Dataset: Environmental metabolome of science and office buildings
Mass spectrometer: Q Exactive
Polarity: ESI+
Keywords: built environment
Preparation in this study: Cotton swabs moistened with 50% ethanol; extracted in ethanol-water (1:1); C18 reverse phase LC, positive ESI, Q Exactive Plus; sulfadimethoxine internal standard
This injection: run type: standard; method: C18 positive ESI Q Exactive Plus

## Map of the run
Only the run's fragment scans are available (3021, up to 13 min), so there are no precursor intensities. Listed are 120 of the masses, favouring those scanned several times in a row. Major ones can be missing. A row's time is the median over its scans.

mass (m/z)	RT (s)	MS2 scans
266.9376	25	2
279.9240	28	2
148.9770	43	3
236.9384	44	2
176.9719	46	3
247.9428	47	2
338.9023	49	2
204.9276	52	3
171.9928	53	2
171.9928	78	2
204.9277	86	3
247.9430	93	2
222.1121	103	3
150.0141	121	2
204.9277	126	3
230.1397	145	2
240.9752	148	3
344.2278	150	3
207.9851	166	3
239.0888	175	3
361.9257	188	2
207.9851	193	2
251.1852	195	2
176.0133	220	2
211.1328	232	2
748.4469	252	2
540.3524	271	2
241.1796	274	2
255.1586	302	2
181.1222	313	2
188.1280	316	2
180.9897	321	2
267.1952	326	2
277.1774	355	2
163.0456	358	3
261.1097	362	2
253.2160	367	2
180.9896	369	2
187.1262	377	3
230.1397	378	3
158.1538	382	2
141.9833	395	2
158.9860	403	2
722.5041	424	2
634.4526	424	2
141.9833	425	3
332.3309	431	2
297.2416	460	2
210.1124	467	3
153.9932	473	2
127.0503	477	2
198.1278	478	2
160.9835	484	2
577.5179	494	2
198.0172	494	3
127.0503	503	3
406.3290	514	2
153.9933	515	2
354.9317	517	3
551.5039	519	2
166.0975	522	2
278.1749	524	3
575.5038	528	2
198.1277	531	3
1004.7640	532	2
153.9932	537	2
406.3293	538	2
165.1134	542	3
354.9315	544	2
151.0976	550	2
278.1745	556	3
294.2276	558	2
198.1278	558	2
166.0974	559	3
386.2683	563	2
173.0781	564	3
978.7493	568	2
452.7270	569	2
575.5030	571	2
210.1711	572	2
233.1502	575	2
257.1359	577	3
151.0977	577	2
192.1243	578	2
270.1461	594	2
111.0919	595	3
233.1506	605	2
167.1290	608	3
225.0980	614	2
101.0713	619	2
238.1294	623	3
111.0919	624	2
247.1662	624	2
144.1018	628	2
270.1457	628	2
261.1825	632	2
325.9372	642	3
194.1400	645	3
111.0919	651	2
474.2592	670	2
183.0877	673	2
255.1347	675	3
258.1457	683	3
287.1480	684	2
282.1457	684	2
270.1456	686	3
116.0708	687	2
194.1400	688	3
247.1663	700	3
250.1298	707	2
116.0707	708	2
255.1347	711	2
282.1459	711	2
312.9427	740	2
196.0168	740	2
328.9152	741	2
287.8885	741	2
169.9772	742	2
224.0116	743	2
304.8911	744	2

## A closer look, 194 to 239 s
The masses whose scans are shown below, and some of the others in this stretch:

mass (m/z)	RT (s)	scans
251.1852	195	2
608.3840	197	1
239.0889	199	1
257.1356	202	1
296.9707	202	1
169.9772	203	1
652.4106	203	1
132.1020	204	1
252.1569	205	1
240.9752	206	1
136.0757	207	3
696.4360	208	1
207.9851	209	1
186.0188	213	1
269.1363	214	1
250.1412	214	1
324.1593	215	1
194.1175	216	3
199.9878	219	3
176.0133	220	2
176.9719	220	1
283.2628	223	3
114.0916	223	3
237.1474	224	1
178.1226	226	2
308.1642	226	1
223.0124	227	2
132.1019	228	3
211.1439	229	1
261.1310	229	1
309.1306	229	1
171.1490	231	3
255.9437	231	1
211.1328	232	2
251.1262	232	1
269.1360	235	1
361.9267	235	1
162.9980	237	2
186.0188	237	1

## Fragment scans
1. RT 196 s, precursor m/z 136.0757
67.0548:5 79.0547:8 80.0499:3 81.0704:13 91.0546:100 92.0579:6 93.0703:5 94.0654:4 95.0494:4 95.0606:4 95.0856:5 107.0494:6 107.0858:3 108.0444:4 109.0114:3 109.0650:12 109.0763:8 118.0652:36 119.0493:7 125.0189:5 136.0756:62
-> Composition C8H10NO+; not identified further. (p = 1.00).
Peaks:
136.0756 C8H10NO+ (precursor)
119.0493 C8H7O+ (NH3 lost)
118.0652 C8H8N+ (H2O lost)
109.0650 C7H9O+ (HCN lost)
107.0494 C7H7O+ (CH3N lost)
95.0494 C6H7O+ (C2H3N lost)
94.0654 C6H8N+ (C2H2O lost)
93.0703 C7H9+ (HNCO lost)
91.0546 C7H7+ (CH3NO lost)
81.0704 C6H9+ (C2HNO lost)
79.0547 C6H7+ (C2H3NO lost)
67.0548 C5H7+ (C3H3NO lost)

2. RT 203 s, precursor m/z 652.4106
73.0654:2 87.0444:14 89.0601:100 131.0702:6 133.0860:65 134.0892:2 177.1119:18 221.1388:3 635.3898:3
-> [M+NH4]+ of C28H58O15. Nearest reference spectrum HO-PEG14-OH, OCCOCCOCCOCCOCCOCCOCCOCCOCCOCCOCCOCCOCCOCCO; the fit is partial, so an isomer is as likely.
Peaks:
221.1388 C10H21O5+
177.1119 C8H17O4+
133.0860 C6H13O3+
131.0702 C6H11O3+
89.0601 C4H9O2+
87.0444 C4H7O2+
73.0654 C4H9O+

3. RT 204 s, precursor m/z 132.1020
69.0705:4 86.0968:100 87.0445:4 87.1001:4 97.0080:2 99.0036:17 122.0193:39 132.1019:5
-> Likely formula C6H13NO2 ([M+H]+, ion C6H14NO2+). (p = 0.98).
Peaks:
132.1019 C6H14NO2+ (precursor)
86.0968 C5H12N+ (CH2O2 lost)
69.0705 C5H9+ (CH5NO2 lost)
Possible structures for C6H13NO2 [M+H]+ (probability):
0.30 Leucine, CC(C)CC(N)C(=O)O
0.13 Isoleucine, CCC(C)C(N)C(=O)O
0.03 Norleucine, CCCCC(N)C(=O)O
0.54 other

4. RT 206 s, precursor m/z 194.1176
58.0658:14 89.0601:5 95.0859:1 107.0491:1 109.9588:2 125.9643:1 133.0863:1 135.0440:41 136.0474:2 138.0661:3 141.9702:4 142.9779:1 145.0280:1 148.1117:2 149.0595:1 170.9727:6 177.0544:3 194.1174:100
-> Composition C11H16NO2+; not identified further. (p = 1.00).
Peaks:
194.1174 C11H16NO2+ (precursor)
148.1117 C10H14N+ (CH2O2 lost)
135.0440 C8H7O2+ (C3H9N lost)
58.0658 C3H8N+ (C8H8O2 lost)
Possible structures for C11H16NO2 [M]+ (probability):
0.15 (4-carboxyphenyl)methyl-trimethylazanium, C[N+](C)(C)Cc1ccc(C(=O)O)cc1
0.85 other

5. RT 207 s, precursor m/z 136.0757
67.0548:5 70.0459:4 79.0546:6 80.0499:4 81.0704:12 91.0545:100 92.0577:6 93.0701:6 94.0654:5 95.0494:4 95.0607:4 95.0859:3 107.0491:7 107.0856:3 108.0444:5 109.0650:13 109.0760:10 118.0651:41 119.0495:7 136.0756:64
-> Composition C8H10NO+; not identified further. (p = 1.00).
Peaks:
136.0756 C8H10NO+ (precursor)
119.0495 C8H7O+ (NH3 lost)
118.0651 C8H8N+ (H2O lost)
109.0650 C7H9O+ (HCN lost)
108.0444 C6H6NO+ (C2H4 lost)
107.0491 C7H7O+ (CH3N lost)
95.0494 C6H7O+ (C2H3N lost)
94.0654 C6H8N+ (C2H2O lost)
93.0701 C7H9+ (HNCO lost)
91.0545 C7H7+ (CH3NO lost)
81.0704 C6H9+ (C2HNO lost)
80.0499 C5H6N+ (C3H4O lost)
79.0546 C6H7+ (C2H3NO lost)
67.0548 C5H7+ (C3H3NO lost)

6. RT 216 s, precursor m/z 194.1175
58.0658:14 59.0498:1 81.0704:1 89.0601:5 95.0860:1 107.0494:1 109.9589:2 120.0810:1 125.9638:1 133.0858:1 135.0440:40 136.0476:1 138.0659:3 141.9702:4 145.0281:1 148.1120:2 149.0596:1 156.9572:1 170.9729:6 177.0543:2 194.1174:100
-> Composition C11H16NO2+; not identified further. (p = 1.00).
Peaks:
194.1174 C11H16NO2+ (precursor)
148.1120 C10H14N+ (CH2O2 lost)
135.0440 C8H7O2+ (C3H9N lost)
58.0658 C3H8N+ (C8H8O2 lost)
Possible structures for C11H16NO2 [M]+ (probability):
0.15 (4-carboxyphenyl)methyl-trimethylazanium, C[N+](C)(C)Cc1ccc(C(=O)O)cc1
0.85 other

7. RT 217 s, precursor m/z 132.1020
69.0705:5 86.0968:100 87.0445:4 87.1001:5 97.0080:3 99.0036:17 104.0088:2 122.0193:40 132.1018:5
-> Likely formula C6H13NO2 ([M+H]+, ion C6H14NO2+). (p = 0.97). Class: Carboxylic acids and derivatives.
Peaks:
132.1018 C6H14NO2+ (precursor)
86.0968 C5H12N+ (CH2O2 lost)
69.0705 C5H9+ (CH5NO2 lost)
Possible structures for C6H13NO2 [M+H]+ (probability):
0.30 Leucine, CC(C)CC(N)C(=O)O
0.13 Isoleucine, CCC(C)C(N)C(=O)O
0.03 Norleucine, CCCCC(N)C(=O)O
0.54 other

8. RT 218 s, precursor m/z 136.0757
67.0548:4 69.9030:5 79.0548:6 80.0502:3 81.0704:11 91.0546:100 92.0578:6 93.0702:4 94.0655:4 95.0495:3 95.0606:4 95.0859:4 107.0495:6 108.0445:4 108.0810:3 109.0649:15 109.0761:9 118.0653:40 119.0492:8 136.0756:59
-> Composition C8H10NO+; not identified further. (p = 1.00).
Peaks:
136.0756 C8H10NO+ (precursor)
119.0492 C8H7O+ (NH3 lost)
118.0653 C8H8N+ (H2O lost)
109.0649 C7H9O+ (HCN lost)
108.0445 C6H6NO+ (C2H4 lost)
107.0495 C7H7O+ (CH3N lost)
94.0655 C6H8N+ (C2H2O lost)
93.0702 C7H9+ (HNCO lost)
91.0546 C7H7+ (CH3NO lost)
81.0704 C6H9+ (C2HNO lost)
79.0548 C6H7+ (C2H3NO lost)

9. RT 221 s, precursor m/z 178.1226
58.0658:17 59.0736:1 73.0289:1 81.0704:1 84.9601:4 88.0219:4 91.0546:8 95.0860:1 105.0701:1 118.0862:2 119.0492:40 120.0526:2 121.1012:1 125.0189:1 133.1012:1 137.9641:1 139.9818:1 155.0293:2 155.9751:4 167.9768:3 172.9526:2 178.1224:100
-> Composition C11H16NO+; not identified further. (p = 1.00).
Peaks:
178.1224 C11H16NO+ (precursor)
119.0492 C8H7O+ (C3H9N lost)
91.0546 C7H7+ (C4H9NO lost)
58.0658 C3H8N+ (C8H8O lost)
Possible structures for C11H16NO [M]+ (probability):
0.34 (3-formylphenyl)methyl-trimethylazanium, C[N+](C)(C)Cc1cccc(C=O)c1
0.27 (2-formylphenyl)methyl-trimethylazanium, C[N+](C)(C)Cc1ccccc1C=O
0.16 trimethyl(phenacyl)azanium, C[N+](C)(C)CC(=O)c1ccccc1
0.04 (4-formylphenyl)methyl-trimethylazanium, C[N+](C)(C)Cc1ccc(C=O)cc1
0.19 other

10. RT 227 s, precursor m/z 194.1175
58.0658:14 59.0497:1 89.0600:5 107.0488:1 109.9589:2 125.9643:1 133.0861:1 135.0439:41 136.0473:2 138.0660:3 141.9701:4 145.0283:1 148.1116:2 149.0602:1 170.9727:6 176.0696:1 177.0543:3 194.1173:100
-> Composition C11H16NO2+; not identified further. (p = 1.00).
Peaks:
194.1173 C11H16NO2+ (precursor)
148.1116 C10H14N+ (CH2O2 lost)
135.0439 C8H7O2+ (C3H9N lost)
58.0658 C3H8N+ (C8H8O2 lost)
Possible structures for C11H16NO2 [M]+ (probability):
0.15 (4-carboxyphenyl)methyl-trimethylazanium, C[N+](C)(C)Cc1ccc(C(=O)O)cc1
0.85 other

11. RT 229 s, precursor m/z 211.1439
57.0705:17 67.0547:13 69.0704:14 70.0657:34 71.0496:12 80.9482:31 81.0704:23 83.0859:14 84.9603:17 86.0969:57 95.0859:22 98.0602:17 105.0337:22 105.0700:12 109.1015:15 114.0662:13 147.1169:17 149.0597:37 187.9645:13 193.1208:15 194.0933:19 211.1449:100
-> Ion formula probably C11H19N2O2+. (p = 0.65).
Peaks:
211.1449 C11H19N2O2+ (precursor)
109.1015 C8H13+ (C3H6N2O2 lost)
105.0700 C8H9+ (C3H10N2O2 lost)
105.0337 C7H5O+
98.0602 C5H8NO+ (C6H11NO lost)
95.0859 C7H11+ (C4H8N2O2 lost)
86.0969 C5H12N+ (C6H7NO2 lost)
83.0859 C6H11+ (C5H8N2O2 lost)
81.0704 C6H9+ (C5H10N2O2 lost)
71.0496 C4H7O+ (C7H12N2O lost)
70.0657 C4H8N+ (C7H11NO2 lost)
69.0704 C5H9+ (C6H10N2O2 lost)
67.0547 C5H7+ (C6H12N2O2 lost)
57.0705 C4H9+ (C7H10N2O2 lost)

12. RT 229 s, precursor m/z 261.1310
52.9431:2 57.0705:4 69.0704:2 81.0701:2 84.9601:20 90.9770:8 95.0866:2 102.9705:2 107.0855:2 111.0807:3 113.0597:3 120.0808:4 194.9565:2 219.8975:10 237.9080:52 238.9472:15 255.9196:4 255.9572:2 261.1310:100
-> Ion formula probably C10H22NaO6+. Another ion of the same compound would help confirm this.

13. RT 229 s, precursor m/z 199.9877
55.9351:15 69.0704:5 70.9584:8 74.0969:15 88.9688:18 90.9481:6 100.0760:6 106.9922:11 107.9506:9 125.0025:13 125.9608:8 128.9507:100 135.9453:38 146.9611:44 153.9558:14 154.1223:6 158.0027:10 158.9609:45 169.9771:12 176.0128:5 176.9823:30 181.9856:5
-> Reads as inorganic or metal-containing ion. (p = 0.80)

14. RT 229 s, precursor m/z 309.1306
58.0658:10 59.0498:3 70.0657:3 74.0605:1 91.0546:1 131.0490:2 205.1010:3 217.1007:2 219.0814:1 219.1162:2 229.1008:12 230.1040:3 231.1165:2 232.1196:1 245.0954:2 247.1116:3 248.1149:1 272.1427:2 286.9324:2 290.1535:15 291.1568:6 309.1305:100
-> Reads as metal adduct ion. (p = 0.53)

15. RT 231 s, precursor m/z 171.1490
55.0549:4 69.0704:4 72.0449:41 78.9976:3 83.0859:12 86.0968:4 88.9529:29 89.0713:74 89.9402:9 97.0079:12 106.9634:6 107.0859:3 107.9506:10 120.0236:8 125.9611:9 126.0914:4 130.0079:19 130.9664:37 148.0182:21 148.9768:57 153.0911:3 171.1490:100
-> [M+H]+ of C9H18N2O; best candidate, uncertain: 3-Cyclohexyl-1,1-dimethylurea, CN(C)C(=O)NC1CCCCC1.

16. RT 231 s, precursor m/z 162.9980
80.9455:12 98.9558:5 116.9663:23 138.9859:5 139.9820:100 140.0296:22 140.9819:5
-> Reads as inorganic or metal-containing ion. (p = 0.80)

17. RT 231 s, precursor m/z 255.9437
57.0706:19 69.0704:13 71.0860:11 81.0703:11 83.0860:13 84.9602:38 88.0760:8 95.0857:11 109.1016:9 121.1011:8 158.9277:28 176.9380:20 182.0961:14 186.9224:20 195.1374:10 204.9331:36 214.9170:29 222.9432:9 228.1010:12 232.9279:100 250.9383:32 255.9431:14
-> Reads as inorganic or metal-containing ion. This scan alone may not settle the call. (p = 0.78)

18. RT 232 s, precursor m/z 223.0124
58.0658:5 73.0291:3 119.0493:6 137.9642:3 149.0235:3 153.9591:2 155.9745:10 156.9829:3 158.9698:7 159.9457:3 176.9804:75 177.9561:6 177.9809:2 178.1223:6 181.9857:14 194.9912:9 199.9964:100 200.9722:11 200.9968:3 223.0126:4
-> Reads as inorganic or metal-containing ion. This scan alone may not settle the call. (p = 0.78)

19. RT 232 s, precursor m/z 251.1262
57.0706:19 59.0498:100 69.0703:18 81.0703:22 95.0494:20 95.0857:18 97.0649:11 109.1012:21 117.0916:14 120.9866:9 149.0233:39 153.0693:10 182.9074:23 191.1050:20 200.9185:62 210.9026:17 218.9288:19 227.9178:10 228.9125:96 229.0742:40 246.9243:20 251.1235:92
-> Losses from the precursor: C2H4O2 to 191.1050. By mass alone: 117.0916 C6H13O2+, 109.1012 C8H13+, 97.0649 C6H9O+, 95.0857 C7H11+, 95.0494 C6H7O+, 81.0703 C6H9+, 69.0703 C5H9+, 59.0498 C3H7O+, 57.0706 C4H9+. Formula: undetermined. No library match.

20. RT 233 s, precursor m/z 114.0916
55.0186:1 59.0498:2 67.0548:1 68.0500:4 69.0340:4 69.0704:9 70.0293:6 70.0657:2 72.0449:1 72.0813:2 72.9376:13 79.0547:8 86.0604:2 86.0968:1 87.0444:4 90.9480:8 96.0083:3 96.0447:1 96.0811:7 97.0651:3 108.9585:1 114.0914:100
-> Composition C6H12NO+; not identified further. (p = 1.00).
Peaks:
114.0914 C6H12NO+ (precursor)
97.0651 C6H9O+ (NH3 lost)
96.0811 C6H10N+ (H2O lost)
86.0968 C5H12N+ (CO lost)
86.0604 C4H8NO+ (C2H4 lost)
79.0547 C6H7+ (H2O + NH3 lost)
72.0813 C4H10N+ (C2H2O lost)
72.0449 C3H6NO+ (C3H6 lost)
70.0657 C4H8N+ (C2H4O lost)
70.0293 C3H4NO+ (C3H8 lost)
69.0704 C5H9+ (CH3NO lost)
69.0340 C4H5O+ (C2H7N lost)
68.0500 C4H6N+ (C2H6O lost)
67.0548 C5H7+ (CH5NO lost)
59.0498 C3H7O+ (C3H5N lost)
55.0186 C3H3O+ (C3H9N lost)

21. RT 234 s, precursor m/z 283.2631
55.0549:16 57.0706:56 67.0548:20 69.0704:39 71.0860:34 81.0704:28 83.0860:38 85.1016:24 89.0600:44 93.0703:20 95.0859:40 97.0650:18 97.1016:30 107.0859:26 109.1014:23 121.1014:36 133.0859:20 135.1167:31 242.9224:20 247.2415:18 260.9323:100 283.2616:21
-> Composition C18H35O2+; not identified further. (p = 1.00).
Peaks:
283.2616 C18H35O2+ (precursor)
247.2415 C18H31+ (2 H2O lost)
135.1167 C10H15+
121.1014 C9H13+
109.1014 C8H13+ (C10H22O2 lost)
107.0859 C8H11+
97.1016 C7H13+ (C11H22O2 lost)
97.0650 C6H9O+ (C12H26O lost)
95.0859 C7H11+ (C11H24O2 lost)
93.0703 C7H9+
85.1016 C6H13+ (C12H22O2 lost)
83.0860 C6H11+
81.0704 C6H9+
71.0860 C5H11+
69.0704 C5H9+
67.0548 C5H7+
57.0706 C4H9+
55.0549 C4H7+

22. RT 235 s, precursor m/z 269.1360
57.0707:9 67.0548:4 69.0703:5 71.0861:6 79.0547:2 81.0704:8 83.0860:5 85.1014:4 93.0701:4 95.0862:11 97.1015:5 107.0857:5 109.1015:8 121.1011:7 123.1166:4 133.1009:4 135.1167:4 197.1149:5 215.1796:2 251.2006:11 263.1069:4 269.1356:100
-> Ion formula probably C12H22NaO5+. Another ion of the same compound would help confirm this. (p = 0.72).
Peaks:
269.1356 C12H22NaO5+ (precursor)
197.1149 C9H18NaO3+ (C3H4O2 lost)
135.1167 C10H15+
133.1009 C10H13+
123.1166 C9H15+ (C3H7NaO5 lost)
121.1011 C9H13+
109.1015 C8H13+ (C4H9NaO5 lost)
107.0857 C8H11+
97.1015 C7H13+ (C5H9NaO5 lost)
95.0862 C7H11+ (C5H11NaO5 lost)
93.0701 C7H9+
85.1014 C6H13+ (C6H9NaO5 lost)
83.0860 C6H11+ (C6H11NaO5 lost)
81.0704 C6H9+ (C6H13NaO5 lost)
79.0547 C6H7+
71.0861 C5H11+ (C7H11NaO5 lost)
69.0703 C5H9+
67.0548 C5H7+
57.0707 C4H9+

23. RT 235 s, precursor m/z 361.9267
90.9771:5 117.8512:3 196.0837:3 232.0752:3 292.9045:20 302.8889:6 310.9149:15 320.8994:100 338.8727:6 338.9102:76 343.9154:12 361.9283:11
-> Reads as inorganic or metal-containing ion. (p = 0.80)

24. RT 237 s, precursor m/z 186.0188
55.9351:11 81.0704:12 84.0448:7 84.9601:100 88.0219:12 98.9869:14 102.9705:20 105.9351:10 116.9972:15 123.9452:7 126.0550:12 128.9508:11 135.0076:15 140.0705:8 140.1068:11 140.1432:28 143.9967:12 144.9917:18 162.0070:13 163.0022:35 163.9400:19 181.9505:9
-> Reads as calcium adduct ion (CaC4H8N3O3+). (p = 0.55)

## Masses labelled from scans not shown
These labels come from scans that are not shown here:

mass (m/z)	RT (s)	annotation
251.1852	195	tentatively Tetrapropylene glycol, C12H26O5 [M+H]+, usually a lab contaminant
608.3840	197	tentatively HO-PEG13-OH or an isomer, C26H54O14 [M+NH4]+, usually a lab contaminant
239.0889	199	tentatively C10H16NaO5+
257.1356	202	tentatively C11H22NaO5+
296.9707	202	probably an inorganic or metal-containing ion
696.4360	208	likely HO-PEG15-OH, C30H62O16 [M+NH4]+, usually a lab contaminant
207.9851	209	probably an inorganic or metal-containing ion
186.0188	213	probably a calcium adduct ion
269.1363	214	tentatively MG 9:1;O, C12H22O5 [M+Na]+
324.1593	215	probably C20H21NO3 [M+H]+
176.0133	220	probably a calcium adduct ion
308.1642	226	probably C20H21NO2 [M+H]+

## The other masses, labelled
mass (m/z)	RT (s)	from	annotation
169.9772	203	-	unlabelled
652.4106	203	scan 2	tentatively HO-PEG14-OH or an isomer, C28H58O15 [M+NH4]+, usually a lab contaminant
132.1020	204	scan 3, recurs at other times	probably C6H13NO2 [M+H]+ (perhaps background, or a peak's tail)
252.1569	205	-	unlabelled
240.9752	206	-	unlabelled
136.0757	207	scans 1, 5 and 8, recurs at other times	C8H10NO+ (perhaps background, or a peak's tail)
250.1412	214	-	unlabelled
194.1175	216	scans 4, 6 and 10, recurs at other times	C11H16NO2+ (perhaps background, or a peak's tail)
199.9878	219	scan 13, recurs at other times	probably an inorganic or metal-containing ion (perhaps background, or a peak's tail)
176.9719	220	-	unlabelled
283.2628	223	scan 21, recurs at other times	C18H35O2+ (perhaps background, or a peak's tail)
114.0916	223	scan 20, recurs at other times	C6H12NO+ (perhaps background, or a peak's tail)
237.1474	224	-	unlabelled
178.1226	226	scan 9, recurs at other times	C11H16NO+ (perhaps background, or a peak's tail)
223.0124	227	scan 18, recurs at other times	probably an inorganic or metal-containing ion (perhaps background, or a peak's tail)
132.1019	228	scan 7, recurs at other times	probably C6H13NO2 [M+H]+ (perhaps background, or a peak's tail)
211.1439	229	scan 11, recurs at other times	tentatively C11H19N2O2+ (perhaps background, or a peak's tail)
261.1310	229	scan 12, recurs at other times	tentatively C10H22NaO6+ (perhaps background, or a peak's tail)
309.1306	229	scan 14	probably a metal adduct ion
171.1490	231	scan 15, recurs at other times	tentatively 3-Cyclohexyl-1,1-dimethylurea, C9H18N2O [M+H]+ (perhaps background, or a peak's tail)
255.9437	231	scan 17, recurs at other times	probably an inorganic or metal-containing ion (perhaps background, or a peak's tail)
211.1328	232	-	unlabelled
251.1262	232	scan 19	unlabelled
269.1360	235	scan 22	tentatively C12H22NaO5+
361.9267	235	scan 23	probably an inorganic or metal-containing ion
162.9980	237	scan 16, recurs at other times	probably an inorganic or metal-containing ion (perhaps background, or a peak's tail)
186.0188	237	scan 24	probably a calcium adduct ion